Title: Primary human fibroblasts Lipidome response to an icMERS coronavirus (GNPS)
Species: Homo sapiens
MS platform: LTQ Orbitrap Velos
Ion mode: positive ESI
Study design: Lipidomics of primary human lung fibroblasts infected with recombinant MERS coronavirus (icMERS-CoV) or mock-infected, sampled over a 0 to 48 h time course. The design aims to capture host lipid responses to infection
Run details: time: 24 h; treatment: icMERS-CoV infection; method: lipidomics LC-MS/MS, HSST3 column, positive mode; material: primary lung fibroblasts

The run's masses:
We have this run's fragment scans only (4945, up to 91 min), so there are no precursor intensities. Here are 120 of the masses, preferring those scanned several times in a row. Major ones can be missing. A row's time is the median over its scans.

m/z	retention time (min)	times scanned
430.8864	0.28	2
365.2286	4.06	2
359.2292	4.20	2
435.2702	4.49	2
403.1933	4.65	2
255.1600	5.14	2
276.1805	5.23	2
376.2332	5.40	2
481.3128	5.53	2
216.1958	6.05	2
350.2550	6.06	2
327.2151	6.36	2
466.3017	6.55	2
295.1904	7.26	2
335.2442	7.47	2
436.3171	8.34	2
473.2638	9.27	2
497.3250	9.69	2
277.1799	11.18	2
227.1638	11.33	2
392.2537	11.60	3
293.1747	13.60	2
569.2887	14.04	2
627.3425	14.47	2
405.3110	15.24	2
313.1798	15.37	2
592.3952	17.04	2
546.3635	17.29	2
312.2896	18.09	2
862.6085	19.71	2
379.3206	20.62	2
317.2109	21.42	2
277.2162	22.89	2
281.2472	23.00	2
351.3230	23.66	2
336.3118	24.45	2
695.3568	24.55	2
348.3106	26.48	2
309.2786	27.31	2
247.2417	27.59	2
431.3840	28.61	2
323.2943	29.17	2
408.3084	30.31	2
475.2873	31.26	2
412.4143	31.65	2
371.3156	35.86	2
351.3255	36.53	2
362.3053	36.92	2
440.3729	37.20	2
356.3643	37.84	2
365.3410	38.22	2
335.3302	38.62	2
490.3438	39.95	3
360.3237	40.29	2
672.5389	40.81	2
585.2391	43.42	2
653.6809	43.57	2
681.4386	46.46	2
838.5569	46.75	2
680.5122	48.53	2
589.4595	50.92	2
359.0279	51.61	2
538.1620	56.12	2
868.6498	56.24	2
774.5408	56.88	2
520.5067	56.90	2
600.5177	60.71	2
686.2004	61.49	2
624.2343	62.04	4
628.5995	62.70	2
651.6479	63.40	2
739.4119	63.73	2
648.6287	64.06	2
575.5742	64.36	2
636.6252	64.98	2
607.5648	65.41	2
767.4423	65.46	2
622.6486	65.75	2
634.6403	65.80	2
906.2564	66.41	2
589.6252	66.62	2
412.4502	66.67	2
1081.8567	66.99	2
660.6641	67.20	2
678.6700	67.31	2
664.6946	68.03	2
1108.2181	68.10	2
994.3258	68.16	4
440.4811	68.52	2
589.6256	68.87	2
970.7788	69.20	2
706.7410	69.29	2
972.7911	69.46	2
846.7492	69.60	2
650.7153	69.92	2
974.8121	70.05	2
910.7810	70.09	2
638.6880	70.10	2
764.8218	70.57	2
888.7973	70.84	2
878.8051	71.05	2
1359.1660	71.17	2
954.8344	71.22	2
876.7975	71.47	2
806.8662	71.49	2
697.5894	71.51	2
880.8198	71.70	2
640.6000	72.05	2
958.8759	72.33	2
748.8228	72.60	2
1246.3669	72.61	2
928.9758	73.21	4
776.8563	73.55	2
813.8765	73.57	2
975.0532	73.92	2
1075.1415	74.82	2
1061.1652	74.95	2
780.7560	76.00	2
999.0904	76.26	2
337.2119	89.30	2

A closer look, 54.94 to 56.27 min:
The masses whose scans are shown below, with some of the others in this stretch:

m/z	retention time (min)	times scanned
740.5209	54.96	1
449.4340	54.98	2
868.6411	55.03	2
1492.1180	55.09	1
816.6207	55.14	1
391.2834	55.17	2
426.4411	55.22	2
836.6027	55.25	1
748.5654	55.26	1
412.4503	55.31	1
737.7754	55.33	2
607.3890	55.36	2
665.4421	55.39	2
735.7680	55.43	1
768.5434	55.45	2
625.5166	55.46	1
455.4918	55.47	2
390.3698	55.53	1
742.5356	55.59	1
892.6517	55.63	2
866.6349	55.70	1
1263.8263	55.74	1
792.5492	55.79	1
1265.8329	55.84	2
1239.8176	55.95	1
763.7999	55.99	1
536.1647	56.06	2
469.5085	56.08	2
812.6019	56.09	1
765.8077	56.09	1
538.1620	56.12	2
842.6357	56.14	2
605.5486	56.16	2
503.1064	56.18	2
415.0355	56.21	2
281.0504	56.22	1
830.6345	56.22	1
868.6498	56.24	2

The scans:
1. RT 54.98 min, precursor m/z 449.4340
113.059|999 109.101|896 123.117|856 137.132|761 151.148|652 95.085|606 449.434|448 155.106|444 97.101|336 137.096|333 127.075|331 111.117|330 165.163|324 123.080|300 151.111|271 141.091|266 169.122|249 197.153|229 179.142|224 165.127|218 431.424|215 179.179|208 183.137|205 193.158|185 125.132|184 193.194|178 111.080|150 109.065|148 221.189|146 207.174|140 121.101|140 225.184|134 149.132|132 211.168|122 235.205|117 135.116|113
Precursor ion composition C30H57O2+; no structure assigned.
Peak assignments:
95.085 C7H11+
97.101 C7H13+
109.065 C7H9O+
109.101 C8H13+
111.080 C7H11O+
111.117 C8H15+
113.059 C6H9O2+
121.101 C9H13+
123.080 C8H11O+
123.117 C9H15+
125.132 C9H17+
127.075 C7H11O2+
135.116 C10H15+
137.096 C9H13O+
137.132 C10H17+
141.091 C8H13O2+
149.132 C11H17+
151.111 C10H15O+
151.148 C11H19+
155.106 C9H15O2+
165.127 C11H17O+
165.163 C12H21+
169.122 C10H17O2+
179.142 C12H19O+
179.179 C13H23+
183.137 C11H19O2+
193.158 C13H21O+
193.194 C14H25+
197.153 C12H21O2+
207.174 C14H23O+
211.168 C13H23O2+
221.189 C15H25O+
225.184 C14H25O2+
235.205 C16H27O+
431.424 C30H55O+ loss of H2O
449.434 precursor

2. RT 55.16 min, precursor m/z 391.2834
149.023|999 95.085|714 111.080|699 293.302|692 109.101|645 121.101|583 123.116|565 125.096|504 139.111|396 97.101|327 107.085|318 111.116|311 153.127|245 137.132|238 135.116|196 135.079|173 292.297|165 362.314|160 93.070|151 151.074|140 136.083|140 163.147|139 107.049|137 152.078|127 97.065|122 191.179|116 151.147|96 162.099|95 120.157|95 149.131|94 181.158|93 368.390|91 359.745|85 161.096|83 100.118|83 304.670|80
Tentative composition C24H39O4+.
Peak assignments:
93.070 C7H9+
95.085 C7H11+
97.065 C6H9O+
97.101 C7H13+
107.049 C7H7O+
107.085 C8H11+
109.101 C8H13+
111.080 C7H11O+
111.116 C8H15+
121.101 C9H13+
123.116 C9H15+
125.096 C8H13O+
135.079 C9H11O+
135.116 C10H15+
137.132 C10H17+
139.111 C9H15O+
149.023 C8H5O3+
149.131 C11H17+
151.074 C9H11O2+
151.147 C11H19+
153.127 C10H17O+
161.096 C11H13O+
163.147 C12H19+
181.158 C12H21O+
191.179 C14H23+

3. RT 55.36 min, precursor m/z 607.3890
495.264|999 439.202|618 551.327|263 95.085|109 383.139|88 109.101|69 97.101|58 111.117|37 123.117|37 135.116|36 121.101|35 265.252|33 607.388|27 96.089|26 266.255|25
Likely formula C38H55O4P ([M+H]+, ion C38H56O4P+).
Candidates for C38H55O4P [M+H]+, with the chance of each:
0.15 CC(C)(C)c1ccc(OP(=O)(Oc2ccc(C(C)(C)C)cc2C(C)(C)C)Oc2ccc(C(C)(C)C)cc2C(C)(C)C)cc1 (in silico)
0.04 (2-tert-butylphenyl) bis(2,4-ditert-butylphenyl) phosphate, CC(C)(C)c1ccc(OP(=O)(Oc2ccccc2C(C)(C)C)Oc2ccc(C(C)(C)C)cc2C(C)(C)C)c(C(C)(C)C)c1
0.81 none of these
Peak assignments:
95.085 C7H11+
97.101 C7H13+
109.101 C8H13+
383.139 C22H24O4P+
439.202 C26H32O4P+ loss of C12H24
495.264 C30H40O4P+ loss of C8H16
551.327 C34H48O4P+ loss of C4H8
607.388 precursor

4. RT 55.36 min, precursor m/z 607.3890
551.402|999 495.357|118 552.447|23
Likely formula C38H55O4P ([M+H]+, ion C38H56O4P+). A better scan would help confirm this.
Candidates for C38H55O4P [M+H]+, with the chance of each:
0.12 CC(C)(C)c1ccc(OP(=O)(Oc2ccc(C(C)(C)C)cc2C(C)(C)C)Oc2ccc(C(C)(C)C)cc2C(C)(C)C)cc1 (in silico)
0.03 (2-tert-butylphenyl) bis(2,4-ditert-butylphenyl) phosphate, CC(C)(C)c1ccc(OP(=O)(Oc2ccccc2C(C)(C)C)Oc2ccc(C(C)(C)C)cc2C(C)(C)C)c(C(C)(C)C)c1
0.85 none of these

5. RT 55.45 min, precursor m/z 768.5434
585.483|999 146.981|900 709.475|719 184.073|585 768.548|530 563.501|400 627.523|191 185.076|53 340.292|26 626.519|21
Tentative composition C41H80NNaO8P+. Class: Glycerophospholipids.
Peak assignments:
146.981 C2H5NaO4P+
709.475 C38H71NaO8P+ loss of C3H9N
768.548 precursor

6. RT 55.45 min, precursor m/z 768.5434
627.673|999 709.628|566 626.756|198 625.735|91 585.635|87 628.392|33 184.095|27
Tentative composition C41H80NNaO8P+. A better scan would help confirm this. Some main peaks are unassigned, so the spectrum may be mixed.

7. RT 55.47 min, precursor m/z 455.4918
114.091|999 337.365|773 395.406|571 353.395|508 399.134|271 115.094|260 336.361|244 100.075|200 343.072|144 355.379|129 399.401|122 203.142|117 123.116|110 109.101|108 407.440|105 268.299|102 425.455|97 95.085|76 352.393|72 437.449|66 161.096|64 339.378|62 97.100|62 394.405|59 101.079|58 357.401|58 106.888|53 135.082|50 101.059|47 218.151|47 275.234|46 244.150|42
Fragments with one fitting formula: 109.101 C8H13+, 97.100 C7H13+, 95.085 C7H11+.

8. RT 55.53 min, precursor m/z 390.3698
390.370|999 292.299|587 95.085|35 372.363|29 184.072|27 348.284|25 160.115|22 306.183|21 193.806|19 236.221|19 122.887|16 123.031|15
Formula candidates: C26H48NO+, score 0.46.

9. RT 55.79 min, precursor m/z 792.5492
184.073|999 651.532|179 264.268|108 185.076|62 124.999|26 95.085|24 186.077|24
Formula only (level 4): ion C45H79NO8P+; adduct uncertain.
Peak assignments:
184.073 C5H15NO4P+
264.268 C18H34N+
651.532 C43H71O4+ loss of C2H8NO4P

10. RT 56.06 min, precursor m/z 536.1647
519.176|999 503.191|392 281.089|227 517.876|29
Likely siloxane background ion. A better scan would help confirm this.

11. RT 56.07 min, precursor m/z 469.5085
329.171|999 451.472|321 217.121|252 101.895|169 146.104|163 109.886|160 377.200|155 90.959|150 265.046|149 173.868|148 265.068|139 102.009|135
Tentative composition C30H65N2O+. A better scan would help confirm this.

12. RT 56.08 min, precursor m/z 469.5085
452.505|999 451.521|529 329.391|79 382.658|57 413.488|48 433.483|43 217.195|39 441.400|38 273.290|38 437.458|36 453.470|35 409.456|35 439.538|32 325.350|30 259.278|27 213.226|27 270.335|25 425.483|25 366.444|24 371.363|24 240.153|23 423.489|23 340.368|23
Tentative composition C30H65N2O+. A better scan would help confirm this.

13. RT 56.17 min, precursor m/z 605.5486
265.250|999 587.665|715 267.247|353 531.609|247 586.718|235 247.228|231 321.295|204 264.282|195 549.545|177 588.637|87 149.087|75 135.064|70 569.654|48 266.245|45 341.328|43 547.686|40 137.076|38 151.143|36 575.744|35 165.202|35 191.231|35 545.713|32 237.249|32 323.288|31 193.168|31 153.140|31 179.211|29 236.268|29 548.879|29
Tentative composition C39H73O4+.

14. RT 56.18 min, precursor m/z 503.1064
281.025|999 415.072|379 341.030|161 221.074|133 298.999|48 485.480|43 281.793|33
Likely siloxane background ion. A better scan would help confirm this.

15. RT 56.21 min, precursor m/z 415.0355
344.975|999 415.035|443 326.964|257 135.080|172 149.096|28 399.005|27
Likely inorganic or metal-containing ion.

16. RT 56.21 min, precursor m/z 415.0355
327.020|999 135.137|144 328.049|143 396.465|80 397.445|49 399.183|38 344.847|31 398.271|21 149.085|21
Likely inorganic or metal-containing ion. A better scan would help confirm this.

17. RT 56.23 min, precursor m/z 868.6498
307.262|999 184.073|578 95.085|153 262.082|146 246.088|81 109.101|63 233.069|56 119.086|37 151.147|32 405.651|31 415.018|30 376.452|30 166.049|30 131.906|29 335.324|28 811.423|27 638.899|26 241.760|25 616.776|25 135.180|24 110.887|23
Fragments with one fitting formula: 109.101 C8H13+, 95.085 C7H11+.

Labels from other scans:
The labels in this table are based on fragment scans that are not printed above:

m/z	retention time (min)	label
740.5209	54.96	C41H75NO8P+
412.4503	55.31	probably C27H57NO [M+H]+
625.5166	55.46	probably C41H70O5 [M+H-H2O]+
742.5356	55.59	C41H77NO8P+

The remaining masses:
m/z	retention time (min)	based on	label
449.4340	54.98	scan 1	C30H57O2+
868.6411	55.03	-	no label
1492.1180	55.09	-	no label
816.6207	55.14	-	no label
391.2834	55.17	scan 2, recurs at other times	tentatively C24H39O4+ (perhaps background, or a peak's tail)
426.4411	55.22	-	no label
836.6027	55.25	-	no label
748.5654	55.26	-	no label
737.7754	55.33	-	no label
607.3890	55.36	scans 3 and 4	probably C38H55O4P [M+H]+
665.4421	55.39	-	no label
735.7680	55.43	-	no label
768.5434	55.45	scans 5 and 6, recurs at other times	tentatively C41H80NNaO8P+ (perhaps background, or a peak's tail)
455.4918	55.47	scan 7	no label
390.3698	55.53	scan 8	no label
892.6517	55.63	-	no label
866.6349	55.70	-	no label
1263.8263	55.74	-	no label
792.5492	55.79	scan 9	C45H79NO8P+
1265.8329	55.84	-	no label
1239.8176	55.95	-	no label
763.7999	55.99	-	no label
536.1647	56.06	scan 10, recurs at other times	probably a siloxane background ion (perhaps background, or a peak's tail)
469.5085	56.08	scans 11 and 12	tentatively C30H65N2O+
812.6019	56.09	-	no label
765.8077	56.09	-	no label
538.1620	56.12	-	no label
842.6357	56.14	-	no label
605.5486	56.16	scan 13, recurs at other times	tentatively C39H73O4+ (perhaps background, or a peak's tail)
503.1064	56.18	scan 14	probably a siloxane background ion
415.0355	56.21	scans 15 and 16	probably an inorganic or metal-containing ion
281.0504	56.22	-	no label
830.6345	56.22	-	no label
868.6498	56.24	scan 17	no label